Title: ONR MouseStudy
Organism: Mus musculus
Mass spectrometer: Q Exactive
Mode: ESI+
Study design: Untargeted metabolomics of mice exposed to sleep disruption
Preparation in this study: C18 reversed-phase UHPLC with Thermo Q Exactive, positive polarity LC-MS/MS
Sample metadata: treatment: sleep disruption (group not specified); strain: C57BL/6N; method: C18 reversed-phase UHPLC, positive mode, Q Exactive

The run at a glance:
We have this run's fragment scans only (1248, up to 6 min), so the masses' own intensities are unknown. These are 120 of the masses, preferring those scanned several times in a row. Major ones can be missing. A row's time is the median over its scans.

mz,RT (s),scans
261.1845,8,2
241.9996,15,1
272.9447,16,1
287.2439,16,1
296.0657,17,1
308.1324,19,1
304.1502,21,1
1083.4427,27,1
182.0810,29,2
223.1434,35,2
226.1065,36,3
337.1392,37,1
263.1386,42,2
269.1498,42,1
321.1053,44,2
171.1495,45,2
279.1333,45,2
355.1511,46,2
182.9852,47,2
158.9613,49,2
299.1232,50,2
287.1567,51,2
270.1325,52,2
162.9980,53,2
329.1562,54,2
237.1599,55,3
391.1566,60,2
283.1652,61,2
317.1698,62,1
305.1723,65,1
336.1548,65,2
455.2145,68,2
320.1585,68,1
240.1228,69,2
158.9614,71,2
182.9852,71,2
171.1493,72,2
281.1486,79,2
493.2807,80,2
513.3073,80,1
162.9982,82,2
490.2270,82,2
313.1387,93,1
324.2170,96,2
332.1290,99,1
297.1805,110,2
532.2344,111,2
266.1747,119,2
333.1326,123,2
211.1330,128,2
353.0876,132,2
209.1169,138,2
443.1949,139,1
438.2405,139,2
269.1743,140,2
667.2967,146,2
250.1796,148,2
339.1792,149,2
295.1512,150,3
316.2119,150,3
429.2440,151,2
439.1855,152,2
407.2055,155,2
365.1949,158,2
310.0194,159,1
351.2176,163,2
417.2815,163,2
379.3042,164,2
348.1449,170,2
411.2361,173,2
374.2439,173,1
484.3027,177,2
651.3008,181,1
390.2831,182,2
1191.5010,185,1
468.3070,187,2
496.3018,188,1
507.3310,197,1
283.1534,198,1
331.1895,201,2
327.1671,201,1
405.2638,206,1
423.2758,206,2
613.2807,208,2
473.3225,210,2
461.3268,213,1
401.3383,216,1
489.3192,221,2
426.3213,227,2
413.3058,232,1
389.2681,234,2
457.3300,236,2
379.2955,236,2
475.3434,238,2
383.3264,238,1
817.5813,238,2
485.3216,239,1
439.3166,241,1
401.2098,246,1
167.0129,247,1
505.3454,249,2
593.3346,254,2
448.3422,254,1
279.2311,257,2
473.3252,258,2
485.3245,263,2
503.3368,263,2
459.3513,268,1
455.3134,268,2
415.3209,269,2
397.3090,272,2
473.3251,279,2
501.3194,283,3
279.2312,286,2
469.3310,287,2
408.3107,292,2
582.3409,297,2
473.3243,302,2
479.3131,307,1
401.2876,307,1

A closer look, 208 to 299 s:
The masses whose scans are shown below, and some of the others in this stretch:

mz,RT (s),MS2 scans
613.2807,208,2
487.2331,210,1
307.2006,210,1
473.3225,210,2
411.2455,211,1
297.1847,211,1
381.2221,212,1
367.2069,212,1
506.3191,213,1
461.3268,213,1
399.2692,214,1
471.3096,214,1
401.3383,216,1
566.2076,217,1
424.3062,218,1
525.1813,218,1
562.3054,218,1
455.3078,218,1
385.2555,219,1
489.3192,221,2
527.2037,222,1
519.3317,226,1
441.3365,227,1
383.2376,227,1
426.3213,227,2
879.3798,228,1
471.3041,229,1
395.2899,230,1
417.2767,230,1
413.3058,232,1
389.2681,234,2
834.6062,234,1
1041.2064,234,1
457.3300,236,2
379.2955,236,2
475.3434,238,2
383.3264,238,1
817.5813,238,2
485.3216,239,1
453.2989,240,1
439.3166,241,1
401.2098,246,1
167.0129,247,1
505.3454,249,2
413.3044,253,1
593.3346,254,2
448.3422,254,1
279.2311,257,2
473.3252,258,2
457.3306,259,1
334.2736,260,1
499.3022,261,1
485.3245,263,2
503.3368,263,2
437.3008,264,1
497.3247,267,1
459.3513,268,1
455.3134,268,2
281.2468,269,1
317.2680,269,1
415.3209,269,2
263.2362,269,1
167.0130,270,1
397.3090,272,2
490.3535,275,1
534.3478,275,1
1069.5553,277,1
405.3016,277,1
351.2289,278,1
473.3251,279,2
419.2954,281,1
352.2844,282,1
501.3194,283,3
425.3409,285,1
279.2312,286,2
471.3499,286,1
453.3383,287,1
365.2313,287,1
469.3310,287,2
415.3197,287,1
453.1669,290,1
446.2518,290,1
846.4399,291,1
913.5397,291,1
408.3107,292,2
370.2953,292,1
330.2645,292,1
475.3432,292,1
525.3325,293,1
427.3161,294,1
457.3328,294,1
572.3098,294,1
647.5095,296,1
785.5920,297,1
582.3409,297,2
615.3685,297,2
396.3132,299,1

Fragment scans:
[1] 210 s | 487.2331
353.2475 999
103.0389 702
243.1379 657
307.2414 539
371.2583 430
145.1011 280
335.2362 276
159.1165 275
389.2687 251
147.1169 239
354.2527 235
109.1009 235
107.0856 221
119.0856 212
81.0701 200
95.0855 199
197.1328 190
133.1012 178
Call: C24H39O8S+; most likely C24H38O8S as [M+H]+. No structure assigned. Likely class: Steroids and steroid derivatives.
Assigned peaks: 81.0701: C6H9+ | 95.0855: C7H11+ | 103.0389: C4H7O3+ | 107.0856: C8H11+ | 109.1009: C8H13+ | 119.0856: C9H11+ | 133.1012: C10H13+ | 145.1011: C11H13+ | 147.1169: C11H15+ | 159.1165: C12H15+ | 197.1328: C15H17+ | 243.1379: C16H19O2+ | 307.2414: C23H31+ | 389.2687: C24H37O4+

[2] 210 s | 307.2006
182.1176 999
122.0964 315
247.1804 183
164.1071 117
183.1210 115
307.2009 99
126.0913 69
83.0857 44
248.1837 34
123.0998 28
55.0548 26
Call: Ion formula probably C17H27N2O3+.
Assigned peaks: 83.0857: C6H11+ | 122.0964: C8H12N+ | 126.0913: C7H12NO+ | 164.1071: C10H14NO+ | 182.1176: C10H16NO2+ | 247.1804: C15H23N2O+ | 307.2009: C17H27N2O3+ (precursor)

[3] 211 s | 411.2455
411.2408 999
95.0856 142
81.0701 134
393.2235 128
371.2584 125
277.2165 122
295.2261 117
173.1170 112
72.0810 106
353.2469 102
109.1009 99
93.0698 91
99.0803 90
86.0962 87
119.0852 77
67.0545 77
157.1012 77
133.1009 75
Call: Low-mass fragments fit 157.1012 C12H13+, 133.1009 C10H13+, 119.0852 C9H11+, 109.1009 C8H13+, 95.0856 C7H11+, 93.0698 C7H9+, 86.0962 C5H12N+, 81.0701 C6H9+, 72.0810 C4H10N+, 67.0545 C5H7+.

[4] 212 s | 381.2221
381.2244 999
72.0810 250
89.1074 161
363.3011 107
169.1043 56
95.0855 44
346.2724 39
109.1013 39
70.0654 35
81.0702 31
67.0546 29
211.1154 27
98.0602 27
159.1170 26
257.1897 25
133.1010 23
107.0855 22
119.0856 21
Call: Low-mass fragments fit 159.1170 C12H15+, 133.1010 C10H13+, 119.0856 C9H11+, 109.1013 C8H13+, 107.0855 C8H11+, 95.0855 C7H11+, 89.1074 C4H13N2+, 81.0702 C6H9+, 72.0810 C4H10N+, 70.0654 C4H8N+, 67.0546 C5H7+.

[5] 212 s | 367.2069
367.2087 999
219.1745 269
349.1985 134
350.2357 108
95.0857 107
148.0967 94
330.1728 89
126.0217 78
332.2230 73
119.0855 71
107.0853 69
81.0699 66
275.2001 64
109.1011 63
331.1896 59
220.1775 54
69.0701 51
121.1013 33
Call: C18H32NaO6+; most likely C18H32O6 as [M+Na]+. No structure assigned. A better scan would help confirm this.
Assigned peaks: 69.0701: C5H9+ | 81.0699: C6H9+ | 95.0857: C7H11+ | 107.0853: C8H11+ | 109.1011: C8H13+ | 119.0855: C9H11+ | 219.1745: C15H23O+ | 349.1985: C18H30NaO5+ | 367.2087: C18H32NaO6+ (precursor)

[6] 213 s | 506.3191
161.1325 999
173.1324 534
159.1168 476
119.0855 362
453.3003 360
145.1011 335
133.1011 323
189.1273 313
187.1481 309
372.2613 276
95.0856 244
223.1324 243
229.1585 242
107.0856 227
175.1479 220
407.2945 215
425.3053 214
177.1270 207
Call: C29H45O7+; most likely C29H44O7 as [M+H]+. No structure assigned. What was isolated is the M+1 isotope of that ion.

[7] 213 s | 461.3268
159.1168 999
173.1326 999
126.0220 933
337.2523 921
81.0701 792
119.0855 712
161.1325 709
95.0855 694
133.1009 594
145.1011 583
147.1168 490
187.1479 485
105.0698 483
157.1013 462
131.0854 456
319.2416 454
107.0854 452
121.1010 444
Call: Ion formula C28H45O5+; adduct and structure open. A better scan would help confirm this.
Assigned peaks: 81.0701: C6H9+ | 95.0855: C7H11+ | 105.0698: C8H9+ | 107.0854: C8H11+ | 119.0855: C9H11+ | 131.0854: C10H11+ | 133.1009: C10H13+ | 145.1011: C11H13+ | 147.1168: C11H15+ | 157.1013: C12H13+ | 159.1168: C12H15+ | 161.1325: C12H17+ | 173.1326: C13H17+ | 187.1479: C14H19+

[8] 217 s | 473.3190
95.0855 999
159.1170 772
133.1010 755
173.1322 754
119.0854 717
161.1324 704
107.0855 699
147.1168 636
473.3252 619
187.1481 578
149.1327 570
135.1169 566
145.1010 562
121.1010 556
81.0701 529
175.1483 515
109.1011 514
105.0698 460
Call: Low-mass fragments fit 173.1322 C13H17+, 161.1324 C12H17+, 159.1170 C12H15+, 149.1327 C11H17+, 147.1168 C11H15+, 145.1010 C11H13+, 135.1169 C10H15+, 133.1010 C10H13+, 119.0854 C9H11+, 109.1011 C8H13+, 107.0855 C8H11+, 105.0698 C8H9+, 95.0855 C7H11+, 81.0701 C6H9+. Formula candidates: C36H41+ 0.15.

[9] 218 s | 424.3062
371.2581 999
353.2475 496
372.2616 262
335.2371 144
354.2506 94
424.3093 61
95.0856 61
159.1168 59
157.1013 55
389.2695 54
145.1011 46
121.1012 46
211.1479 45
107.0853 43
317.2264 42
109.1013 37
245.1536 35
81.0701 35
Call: Ion formula C24H42NO5+; adduct and structure open. A better scan would help confirm this.
Assigned peaks: 95.0856: C7H11+ | 107.0853: C8H11+ | 145.1011: C11H13+ | 157.1013: C12H13+ | 159.1168: C12H15+ | 211.1479: C16H19+ | 335.2371: C24H31O+ | 353.2475: C24H33O2+ | 371.2581: C24H35O3+ | 389.2695: C24H37O4+ | 424.3093: C24H42NO5+ (precursor)

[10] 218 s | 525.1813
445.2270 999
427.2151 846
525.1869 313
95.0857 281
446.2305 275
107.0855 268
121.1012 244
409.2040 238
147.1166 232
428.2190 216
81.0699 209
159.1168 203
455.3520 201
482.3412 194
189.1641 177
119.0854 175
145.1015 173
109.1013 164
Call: Neutral losses: SO3 to 445.2270. Low-mass fragments fit 159.1168 C12H15+, 147.1166 C11H15+, 145.1015 C11H13+, 119.0854 C9H11+, 109.1013 C8H13+, 107.0855 C8H11+, 95.0857 C7H11+, 81.0699 C6H9+.

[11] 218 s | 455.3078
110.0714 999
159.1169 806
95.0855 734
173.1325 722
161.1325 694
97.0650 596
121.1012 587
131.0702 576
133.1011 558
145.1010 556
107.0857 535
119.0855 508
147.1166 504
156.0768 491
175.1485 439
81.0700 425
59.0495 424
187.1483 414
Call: Low-mass fragments fit 173.1325 C13H17+, 161.1325 C12H17+, 159.1169 C12H15+, 147.1166 C11H15+, 145.1010 C11H13+, 133.1011 C10H13+, 119.0855 C9H11+, 107.0857 C8H11+, 95.0855 C7H11+, 81.0700 C6H9+, 59.0495 C3H7O+.

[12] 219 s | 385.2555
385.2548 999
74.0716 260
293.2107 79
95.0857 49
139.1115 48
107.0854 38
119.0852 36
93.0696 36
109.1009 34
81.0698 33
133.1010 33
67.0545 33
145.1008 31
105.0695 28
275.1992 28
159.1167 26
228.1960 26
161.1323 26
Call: Low-mass fragments fit 161.1323 C12H17+, 159.1167 C12H15+, 145.1008 C11H13+, 133.1010 C10H13+, 119.0852 C9H11+, 109.1009 C8H13+, 107.0854 C8H11+, 105.0695 C8H9+, 95.0857 C7H11+, 93.0696 C7H9+, 81.0698 C6H9+, 74.0716 C2H8N3+, 67.0545 C5H7+. Formula candidates: C17H33N6O4+ 0.19; C21H37O6+ 0.17.

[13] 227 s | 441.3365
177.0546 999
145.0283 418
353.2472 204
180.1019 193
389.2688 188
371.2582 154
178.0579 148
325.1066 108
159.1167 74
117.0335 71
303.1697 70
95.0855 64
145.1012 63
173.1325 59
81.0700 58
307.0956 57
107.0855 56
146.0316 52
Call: Ion formula C29H45O3+; adduct and structure open. A better scan would help confirm this.
Assigned peaks: 81.0700: C6H9+ | 95.0855: C7H11+ | 107.0855: C8H11+ | 117.0335: C8H5O+ | 145.0283: C9H5O2+ | 145.1012: C11H13+ | 159.1167: C12H15+ | 173.1325: C13H17+ | 177.0546: C10H9O3+ | 353.2472: C24H33O2+ | 371.2582: C24H35O3+

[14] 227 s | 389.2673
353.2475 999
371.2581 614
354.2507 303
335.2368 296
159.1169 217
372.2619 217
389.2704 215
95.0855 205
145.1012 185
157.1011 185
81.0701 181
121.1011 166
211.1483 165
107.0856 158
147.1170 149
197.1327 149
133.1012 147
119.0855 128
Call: C24H37O4+; most likely C24H40O6 as [M+H-2H2O]+. No structure assigned.
Chance of each structure: 3beta,7alpha,12alpha-Trihydroxychol-5-en-24-oic Acid, CC(CCC(=O)O)C1CCC2C3C(O)C=C4CC(O)CCC4(C)C3CC(O)C12C as [M+H-H2O]+ (0.11) | CC(CCC(=O)O)C1CCC2C3C(O)C(O)C4CC(O)CCC4(C)C3CC(O)C12C as [M+H-2H2O]+ (0.05) | CC(CCC(=O)O)C1CCC2C3C(=O)C(O)C4CC(O)CCC4(C)C3CCC12C as [M+H-H2O]+ (0.04) | not listed (0.80)
Assigned peaks: 81.0701: C6H9+ | 95.0855: C7H11+ | 107.0856: C8H11+ | 119.0855: C9H11+ | 133.1012: C10H13+ | 145.1012: C11H13+ | 147.1170: C11H15+ | 157.1011: C12H13+ | 159.1169: C12H15+ | 197.1327: C15H17+ | 211.1483: C16H19+ | 335.2368: C24H31O+ | 353.2475: C24H33O2+ | 371.2581: C24H35O3+ | 389.2704: C24H37O4+ (precursor)

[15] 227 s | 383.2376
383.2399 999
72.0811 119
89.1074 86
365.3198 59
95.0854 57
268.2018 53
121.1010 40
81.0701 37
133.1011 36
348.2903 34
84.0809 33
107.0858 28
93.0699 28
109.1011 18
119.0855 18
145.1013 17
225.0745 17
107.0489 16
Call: Low-mass fragments fit 145.1013 C11H13+, 133.1011 C10H13+, 119.0855 C9H11+, 109.1011 C8H13+, 107.0858 C8H11+, 95.0854 C7H11+, 93.0699 C7H9+, 89.1074 C4H13N2+, 84.0809 C5H10N+, 81.0701 C6H9+, 72.0811 C4H10N+.

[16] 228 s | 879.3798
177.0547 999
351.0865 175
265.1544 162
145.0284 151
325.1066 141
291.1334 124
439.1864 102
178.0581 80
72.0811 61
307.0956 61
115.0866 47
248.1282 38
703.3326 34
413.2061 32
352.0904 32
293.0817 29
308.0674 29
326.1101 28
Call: C48H55N4O12+; most likely C48H54N4O12 as [M+H]+. No structure assigned.
Assigned peaks: 72.0811: C4H10N+ | 115.0866: C5H11N2O+ | 145.0284: C9H5O2+ | 177.0547: C10H9O3+ | 265.1544: C14H21N2O3+ | 291.1334: C15H19N2O4+ | 307.0956: C19H15O4+ | 439.1864: C24H27N2O6+

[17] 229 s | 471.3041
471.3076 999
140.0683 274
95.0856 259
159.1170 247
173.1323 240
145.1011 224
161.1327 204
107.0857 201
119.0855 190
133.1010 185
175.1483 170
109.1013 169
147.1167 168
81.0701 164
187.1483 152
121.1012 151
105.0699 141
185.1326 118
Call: Low-mass fragments fit 173.1323 C13H17+, 161.1327 C12H17+, 159.1170 C12H15+, 147.1167 C11H15+, 145.1011 C11H13+, 133.1010 C10H13+, 119.0855 C9H11+, 109.1013 C8H13+, 107.0857 C8H11+, 105.0699 C8H9+, 95.0856 C7H11+, 81.0701 C6H9+.

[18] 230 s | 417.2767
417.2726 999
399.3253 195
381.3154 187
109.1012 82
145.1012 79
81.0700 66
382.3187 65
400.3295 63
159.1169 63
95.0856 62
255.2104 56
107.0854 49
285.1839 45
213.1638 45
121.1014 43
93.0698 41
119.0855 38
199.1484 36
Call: Low-mass fragments fit 159.1169 C12H15+, 145.1012 C11H13+, 119.0855 C9H11+, 109.1012 C8H13+, 107.0854 C8H11+, 95.0856 C7H11+, 93.0698 C7H9+, 81.0700 C6H9+.

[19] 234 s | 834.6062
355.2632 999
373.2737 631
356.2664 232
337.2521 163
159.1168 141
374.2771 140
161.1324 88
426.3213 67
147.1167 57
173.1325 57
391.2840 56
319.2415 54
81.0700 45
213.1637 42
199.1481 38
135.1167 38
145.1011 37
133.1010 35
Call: Ion formula probably C48H84NO10+.
Assigned peaks: 81.0700: C6H9+ | 147.1167: C11H15+ | 159.1168: C12H15+ | 161.1324: C12H17+ | 173.1325: C13H17+ | 213.1637: C16H21+ | 319.2415: C24H31+ | 337.2521: C24H33O+ | 355.2632: C24H35O2+ | 373.2737: C24H37O3+ | 391.2840: C24H39O4+ | 426.3213: C24H44NO5+

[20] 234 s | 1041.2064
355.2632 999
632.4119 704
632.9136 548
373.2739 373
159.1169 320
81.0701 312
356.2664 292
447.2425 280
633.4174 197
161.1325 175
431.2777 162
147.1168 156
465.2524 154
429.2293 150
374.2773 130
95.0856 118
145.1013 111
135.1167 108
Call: Low-mass fragments fit 161.1325 C12H17+, 159.1169 C12H15+, 147.1168 C11H15+, 145.1013 C11H13+, 135.1167 C10H15+, 95.0856 C7H11+, 81.0701 C6H9+.

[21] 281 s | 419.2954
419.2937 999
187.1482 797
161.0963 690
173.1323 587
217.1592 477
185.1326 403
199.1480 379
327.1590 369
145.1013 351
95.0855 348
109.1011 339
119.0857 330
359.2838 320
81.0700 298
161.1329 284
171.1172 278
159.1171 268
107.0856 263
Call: Ion formula probably C29H39O2+. Possibly formed in the source.
Assigned peaks: 81.0700: C6H9+ | 95.0855: C7H11+ | 107.0856: C8H11+ | 109.1011: C8H13+ | 119.0857: C9H11+ | 145.1013: C11H13+ | 159.1171: C12H15+ | 161.0963: C11H13O+ | 161.1329: C12H17+ | 171.1172: C13H15+ | 173.1323: C13H17+ | 185.1326: C14H17+ | 187.1482: C14H19+ | 199.1480: C15H19+ | 217.1592: C15H21O+ | 419.2937: C29H39O2+ (precursor)

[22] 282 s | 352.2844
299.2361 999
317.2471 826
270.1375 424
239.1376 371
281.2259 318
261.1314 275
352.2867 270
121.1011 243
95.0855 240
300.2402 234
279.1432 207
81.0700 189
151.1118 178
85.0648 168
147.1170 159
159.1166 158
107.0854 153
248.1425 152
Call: C21H38NO3+; most likely C21H34O3 as [M+NH4]+. No structure assigned.
Chance of each structure for C21H34O3 [M+NH4]+: CC(=O)C1CCC2C3CC(O)C4CC(O)CCC4(C)C3CCC12C (0.27) | 5alpha-pregnan-3alpha,11beta-diol-20-one, CC(=O)C1CCC2C3CCC4CC(O)CCC4(C)C3C(O)CC12C (0.20) | 3alpha,12alpha-Dihydroxy-5beta-pregnan-20-one, CC(=O)C1CCC2C3CCC4CC(O)CCC4(C)C3CC(O)C12C (0.10) | CC(=O)C1CCC2C3CCC4CC(O)(O)CCC4(C)C3CCC12C (0.06) | 3beta,14beta-dihydroxy-5beta-pregnane-20-one, CC(=O)C1CCC2(O)C3CCC4CC(O)CCC4(C)C3CCC12C (0.05) | not listed (0.32)
Assigned peaks: 81.0700: C6H9+ | 85.0648: C5H9O+ | 95.0855: C7H11+ | 107.0854: C8H11+ | 147.1170: C11H15+ | 151.1118: C10H15O+ | 159.1166: C12H15+ | 281.2259: C21H29+ | 299.2361: C21H31O+ | 317.2471: C21H33O2+ | 352.2867: C21H38NO3+ (precursor)

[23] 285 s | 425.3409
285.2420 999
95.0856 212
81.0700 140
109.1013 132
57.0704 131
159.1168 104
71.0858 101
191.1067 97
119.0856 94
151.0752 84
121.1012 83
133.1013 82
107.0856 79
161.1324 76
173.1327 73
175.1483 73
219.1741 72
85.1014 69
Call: Ion formula C29H45O2+; adduct and structure open. Some main peaks are unassigned, so the spectrum may be mixed.

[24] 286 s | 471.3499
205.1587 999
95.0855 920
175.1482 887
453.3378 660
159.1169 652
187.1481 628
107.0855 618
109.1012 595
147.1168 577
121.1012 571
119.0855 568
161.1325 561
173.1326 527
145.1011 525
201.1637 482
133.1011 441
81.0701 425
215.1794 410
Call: C30H47O4+; most likely C30H46O4 as [M+H]+. No structure assigned. Likely class: Prenol lipids. A better scan would help confirm this.
Chance of each structure for C30H46O4 [M+H]+: C=C(C)C1CCC2(C(=O)O)CCC3(C)C(CCC4C5(C)CCC(=O)C(C)(C)C5C(O)CC43C)C12 (0.08) | Gypsogenin, CC1(C)CCC2(C(=O)O)CCC3(C)C(=CCC4C5(C)CCC(O)C(C)(C=O)C5CCC43C)C2C1 (0.06) | not listed (0.86)
Assigned peaks: 81.0701: C6H9+ | 95.0855: C7H11+ | 107.0855: C8H11+ | 109.1012: C8H13+ | 119.0855: C9H11+ | 133.1011: C10H13+ | 145.1011: C11H13+ | 147.1168: C11H15+ | 159.1169: C12H15+ | 161.1325: C12H17+ | 173.1326: C13H17+ | 175.1482: C13H19+ | 187.1481: C14H19+ | 201.1637: C15H21+ | 205.1587: C14H21O+ | 215.1794: C16H23+ | 453.3378: C30H45O3+

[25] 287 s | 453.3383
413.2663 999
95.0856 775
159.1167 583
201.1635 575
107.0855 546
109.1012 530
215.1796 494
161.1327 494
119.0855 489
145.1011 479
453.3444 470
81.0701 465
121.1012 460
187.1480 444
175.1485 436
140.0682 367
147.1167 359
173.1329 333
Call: Appears at about the same time as scan 24, and together they fit one molecule, C30H46O4, as [M+H]+ there and [M+H-H2O]+ here. That would make the ion C30H45O3+.
Assigned peaks: 81.0701: C6H9+ | 95.0856: C7H11+ | 107.0855: C8H11+ | 109.1012: C8H13+ | 119.0855: C9H11+ | 145.1011: C11H13+ | 147.1167: C11H15+ | 159.1167: C12H15+ | 161.1327: C12H17+ | 173.1329: C13H17+ | 175.1485: C13H19+ | 187.1480: C14H19+ | 201.1635: C15H21+ | 215.1796: C16H23+

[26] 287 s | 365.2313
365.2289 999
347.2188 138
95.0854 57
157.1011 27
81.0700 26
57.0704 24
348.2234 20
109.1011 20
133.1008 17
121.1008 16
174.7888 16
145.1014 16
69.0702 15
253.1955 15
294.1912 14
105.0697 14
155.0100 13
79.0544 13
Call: C19H34NaO5+; most likely C19H34O5 as [M+Na]+. No structure assigned.
Assigned peaks: 57.0704: C4H9+ | 69.0702: C5H9+ | 79.0544: C6H7+ | 81.0700: C6H9+ | 95.0854: C7H11+ | 105.0697: C8H9+ | 109.1011: C8H13+ | 133.1008: C10H13+ | 145.1014: C11H13+ | 157.1011: C12H13+ | 347.2188: C19H32NaO4+ | 365.2289: C19H34NaO5+ (precursor)

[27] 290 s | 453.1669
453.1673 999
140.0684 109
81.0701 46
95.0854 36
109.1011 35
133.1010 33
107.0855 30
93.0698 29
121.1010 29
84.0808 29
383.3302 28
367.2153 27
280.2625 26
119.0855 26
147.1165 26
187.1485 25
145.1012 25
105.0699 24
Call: Low-mass fragments fit 147.1165 C11H15+, 145.1012 C11H13+, 133.1010 C10H13+, 119.0855 C9H11+, 109.1011 C8H13+, 107.0855 C8H11+, 105.0699 C8H9+, 95.0854 C7H11+, 93.0698 C7H9+, 84.0808 C5H10N+, 81.0701 C6H9+.

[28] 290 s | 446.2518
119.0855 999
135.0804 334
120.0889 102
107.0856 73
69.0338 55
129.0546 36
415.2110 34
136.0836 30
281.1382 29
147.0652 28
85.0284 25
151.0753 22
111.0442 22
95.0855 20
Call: C25H36NO6+; most likely C25H32O6 as [M+NH4]+. No structure assigned.
Chance of each structure for C25H32O6 [M+NH4]+: Cc1ccc(C2OC(C(O)CO)C3OC(c4ccc(C)c(C)c4)OC(C)C3O2)cc1C (0.13) | Cc1ccc(C2OC3COC(c4ccc(C(C)C)cc4)OC3C(C(O)CO)O2)cc1C (0.09) | Cc1ccc(C2OCC3OC(c4ccc(C(C)C)cc4)OC(C(O)CO)C3O2)cc1C (0.05) | not listed (0.73)
Assigned peaks: 69.0338: C4H5O+ | 107.0856: C8H11+ | 119.0855: C9H11+ | 135.0804: C9H11O+

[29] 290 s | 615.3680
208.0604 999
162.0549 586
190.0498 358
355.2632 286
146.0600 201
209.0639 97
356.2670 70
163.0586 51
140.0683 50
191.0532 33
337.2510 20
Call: Ion formula probably C34H51N2O8+.
Assigned peaks: 146.0600: C9H8NO+ | 162.0549: C9H8NO2+ | 190.0498: C10H8NO3+ | 208.0604: C10H10NO4+ | 355.2632: C24H35O2+

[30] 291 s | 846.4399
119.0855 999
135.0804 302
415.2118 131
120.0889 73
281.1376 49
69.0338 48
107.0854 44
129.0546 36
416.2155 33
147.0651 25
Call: Ion formula probably C48H64NO12+. Another ion of the same compound would help confirm this.
Assigned peaks: 69.0338: C4H5O+ | 107.0854: C8H11+ | 119.0855: C9H11+ | 135.0804: C9H11O+ | 281.1376: C15H21O5+ | 415.2118: C24H31O6+

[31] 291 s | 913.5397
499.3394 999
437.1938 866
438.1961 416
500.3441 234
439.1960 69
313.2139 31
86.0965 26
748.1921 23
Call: Ion formula probably C47H78NO16+. What was isolated is the M+1 isotope of that ion.

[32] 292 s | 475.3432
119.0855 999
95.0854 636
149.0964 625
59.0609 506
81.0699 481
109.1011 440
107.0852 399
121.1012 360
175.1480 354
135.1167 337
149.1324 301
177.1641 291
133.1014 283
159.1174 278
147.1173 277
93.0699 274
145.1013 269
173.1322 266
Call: Ion formula probably C29H47O5+.
Chance of each structure for C29H46O5 [M+H]+: 16-Desacetylfusidic acid, CC(C)=CCCC(C(=O)O)=C1C(O)CC2(C)C1CC(O)C1C3(C)CCC(O)C(C)C3CCC12C (0.14) | not listed (0.86)
Assigned peaks: 81.0699: C6H9+ | 93.0699: C7H9+ | 95.0854: C7H11+ | 107.0852: C8H11+ | 109.1011: C8H13+ | 119.0855: C9H11+ | 133.1014: C10H13+ | 135.1167: C10H15+ | 145.1013: C11H13+ | 147.1173: C11H15+ | 149.0964: C10H13O+ | 149.1324: C11H17+ | 159.1174: C12H15+ | 173.1322: C13H17+ | 175.1480: C13H19+ | 177.1641: C13H21+

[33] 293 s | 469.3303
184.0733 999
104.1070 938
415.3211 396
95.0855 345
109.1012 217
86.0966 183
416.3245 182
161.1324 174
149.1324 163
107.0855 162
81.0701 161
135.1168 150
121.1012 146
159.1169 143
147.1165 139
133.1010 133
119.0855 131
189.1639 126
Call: Low-mass fragments fit 161.1324 C12H17+, 159.1169 C12H15+, 149.1324 C11H17+, 147.1165 C11H15+, 135.1168 C10H15+, 133.1010 C10H13+, 119.0855 C9H11+, 109.1012 C8H13+, 107.0855 C8H11+, 104.1070 C5H14NO+, 95.0855 C7H11+, 86.0966 C5H12N+, 81.0701 C6H9+.

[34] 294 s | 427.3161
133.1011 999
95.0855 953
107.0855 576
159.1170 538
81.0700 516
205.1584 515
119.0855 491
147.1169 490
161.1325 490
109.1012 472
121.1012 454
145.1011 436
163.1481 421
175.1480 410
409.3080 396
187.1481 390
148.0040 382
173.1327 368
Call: Ion formula probably C28H43O3+.
Assigned peaks: 81.0700: C6H9+ | 95.0855: C7H11+ | 107.0855: C8H11+ | 109.1012: C8H13+ | 119.0855: C9H11+ | 133.1011: C10H13+ | 145.1011: C11H13+ | 147.1169: C11H15+ | 159.1170: C12H15+ | 161.1325: C12H17+ | 163.1481: C12H19+ | 173.1327: C13H17+ | 175.1480: C13H19+ | 187.1481: C14H19+ | 205.1584: C14H21O+ | 409.3080: C28H41O2+

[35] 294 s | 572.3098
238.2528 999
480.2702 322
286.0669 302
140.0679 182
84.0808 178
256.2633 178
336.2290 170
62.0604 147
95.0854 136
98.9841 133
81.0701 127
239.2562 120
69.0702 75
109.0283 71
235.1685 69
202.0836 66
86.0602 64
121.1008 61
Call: Low-mass fragments fit 95.0854 C7H11+, 86.0602 C4H8NO+, 84.0808 C5H10N+, 81.0701 C6H9+, 69.0702 C5H9+, 62.0604 C2H8NO+.

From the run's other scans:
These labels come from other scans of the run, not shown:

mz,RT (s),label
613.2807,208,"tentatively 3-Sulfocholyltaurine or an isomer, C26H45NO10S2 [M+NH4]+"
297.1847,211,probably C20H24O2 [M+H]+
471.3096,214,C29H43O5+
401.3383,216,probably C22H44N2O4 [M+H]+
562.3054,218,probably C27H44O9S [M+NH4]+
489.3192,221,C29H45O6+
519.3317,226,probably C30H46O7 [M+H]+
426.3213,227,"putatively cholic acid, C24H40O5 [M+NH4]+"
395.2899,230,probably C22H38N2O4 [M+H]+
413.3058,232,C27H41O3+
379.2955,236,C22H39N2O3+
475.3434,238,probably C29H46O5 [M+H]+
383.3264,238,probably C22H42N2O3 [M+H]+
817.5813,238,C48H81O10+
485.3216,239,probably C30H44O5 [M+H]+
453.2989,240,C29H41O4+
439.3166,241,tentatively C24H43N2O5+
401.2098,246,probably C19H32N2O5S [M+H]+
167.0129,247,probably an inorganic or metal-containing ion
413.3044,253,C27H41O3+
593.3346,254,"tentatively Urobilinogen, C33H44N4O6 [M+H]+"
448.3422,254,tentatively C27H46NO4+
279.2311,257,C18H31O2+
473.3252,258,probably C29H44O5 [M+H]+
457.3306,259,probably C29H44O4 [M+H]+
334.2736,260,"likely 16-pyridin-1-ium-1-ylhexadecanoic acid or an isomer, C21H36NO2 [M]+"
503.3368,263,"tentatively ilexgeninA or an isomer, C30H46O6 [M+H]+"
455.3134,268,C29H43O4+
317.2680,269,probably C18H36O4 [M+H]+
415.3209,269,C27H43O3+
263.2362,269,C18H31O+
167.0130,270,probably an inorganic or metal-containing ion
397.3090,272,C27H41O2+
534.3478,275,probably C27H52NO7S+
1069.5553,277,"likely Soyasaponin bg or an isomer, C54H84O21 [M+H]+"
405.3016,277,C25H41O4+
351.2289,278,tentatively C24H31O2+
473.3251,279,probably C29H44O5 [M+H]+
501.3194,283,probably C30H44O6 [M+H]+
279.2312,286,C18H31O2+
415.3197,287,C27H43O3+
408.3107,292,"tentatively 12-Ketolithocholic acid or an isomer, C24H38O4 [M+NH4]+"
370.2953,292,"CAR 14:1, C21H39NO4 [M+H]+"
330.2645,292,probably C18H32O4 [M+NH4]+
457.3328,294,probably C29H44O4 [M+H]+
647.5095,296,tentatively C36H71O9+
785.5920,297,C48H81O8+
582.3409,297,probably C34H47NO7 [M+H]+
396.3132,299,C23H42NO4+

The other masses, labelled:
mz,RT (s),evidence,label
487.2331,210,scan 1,probably C24H38O8S [M+H]+
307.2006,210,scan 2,tentatively C17H27N2O3+
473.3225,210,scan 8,not assigned
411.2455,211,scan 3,not assigned
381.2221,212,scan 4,not assigned
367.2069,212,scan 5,probably C18H32O6 [M+Na]+
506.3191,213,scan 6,perhaps an isotope peak of C29H45O7+
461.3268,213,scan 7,probably C28H45O5+
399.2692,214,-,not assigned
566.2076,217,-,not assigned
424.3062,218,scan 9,probably C24H42NO5+
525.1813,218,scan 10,not assigned
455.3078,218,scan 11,not assigned
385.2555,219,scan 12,not assigned
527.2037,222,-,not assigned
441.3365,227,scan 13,probably C29H45O3+
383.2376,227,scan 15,not assigned
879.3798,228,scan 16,probably C48H54N4O12 [M+H]+
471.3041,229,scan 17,not assigned
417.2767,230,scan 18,not assigned
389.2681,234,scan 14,probably C24H40O6 [M+H-2H2O]+
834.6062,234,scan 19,tentatively C48H84NO10+
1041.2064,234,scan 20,not assigned
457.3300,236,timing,probably [M+H-H2O]+ of the molecule that gives 475.3434 (C29H46O5)
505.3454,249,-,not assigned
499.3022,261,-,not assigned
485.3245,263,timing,probably [M+H-H2O]+ of the molecule that gives 503.3368 (tentatively ilexgeninA or an isomer)
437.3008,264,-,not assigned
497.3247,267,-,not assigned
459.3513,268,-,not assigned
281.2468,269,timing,probably [M+H-2H2O]+ of the molecule that gives 317.2680 (C18H36O4)
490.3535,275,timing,probably [M+NH4]+ of the molecule that gives 473.3251 (C29H44O5)
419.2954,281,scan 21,tentatively C29H39O2+
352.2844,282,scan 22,probably C21H34O3 [M+NH4]+
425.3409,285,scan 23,probably C29H45O2+ (the spectrum may be mixed)
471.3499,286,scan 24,probably C30H46O4 [M+H]+
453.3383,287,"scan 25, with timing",probably [M+H-H2O]+ of the molecule that gives 471.3499 (C30H46O4)
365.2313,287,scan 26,probably C19H34O5 [M+Na]+
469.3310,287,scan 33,not assigned
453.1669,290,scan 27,not assigned
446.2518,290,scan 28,probably C25H32O6 [M+NH4]+
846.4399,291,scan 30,tentatively C48H64NO12+
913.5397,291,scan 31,perhaps an isotope peak of C47H78NO16+
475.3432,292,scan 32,tentatively C29H47O5+
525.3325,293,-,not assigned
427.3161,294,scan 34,tentatively C28H43O3+
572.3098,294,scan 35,not assigned
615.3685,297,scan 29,tentatively C34H51N2O8+

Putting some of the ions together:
- At 238 s, 2 masses probably come from one molecule, C29H46O5: 475.3434 [M+H]+ and 457.3300 [M+H-H2O]+.
- At 263 s, 2 masses probably come from one molecule, tentatively ilexgeninA or an isomer (C30H46O6): 503.3368 [M+H]+ and 485.3245 [M+H-H2O]+.
- At 269 s, 2 masses probably come from one molecule, C18H36O4: 317.2680 [M+H]+ and 281.2468 [M+H-2H2O]+.
- At 279 s, 2 masses probably come from one molecule, C29H44O5: 473.3251 [M+H]+ and 490.3535 [M+NH4]+.
- At 286 s, 2 masses probably come from one molecule, C30H46O4: 471.3499 [M+H]+ and 453.3383 [M+H-H2O]+.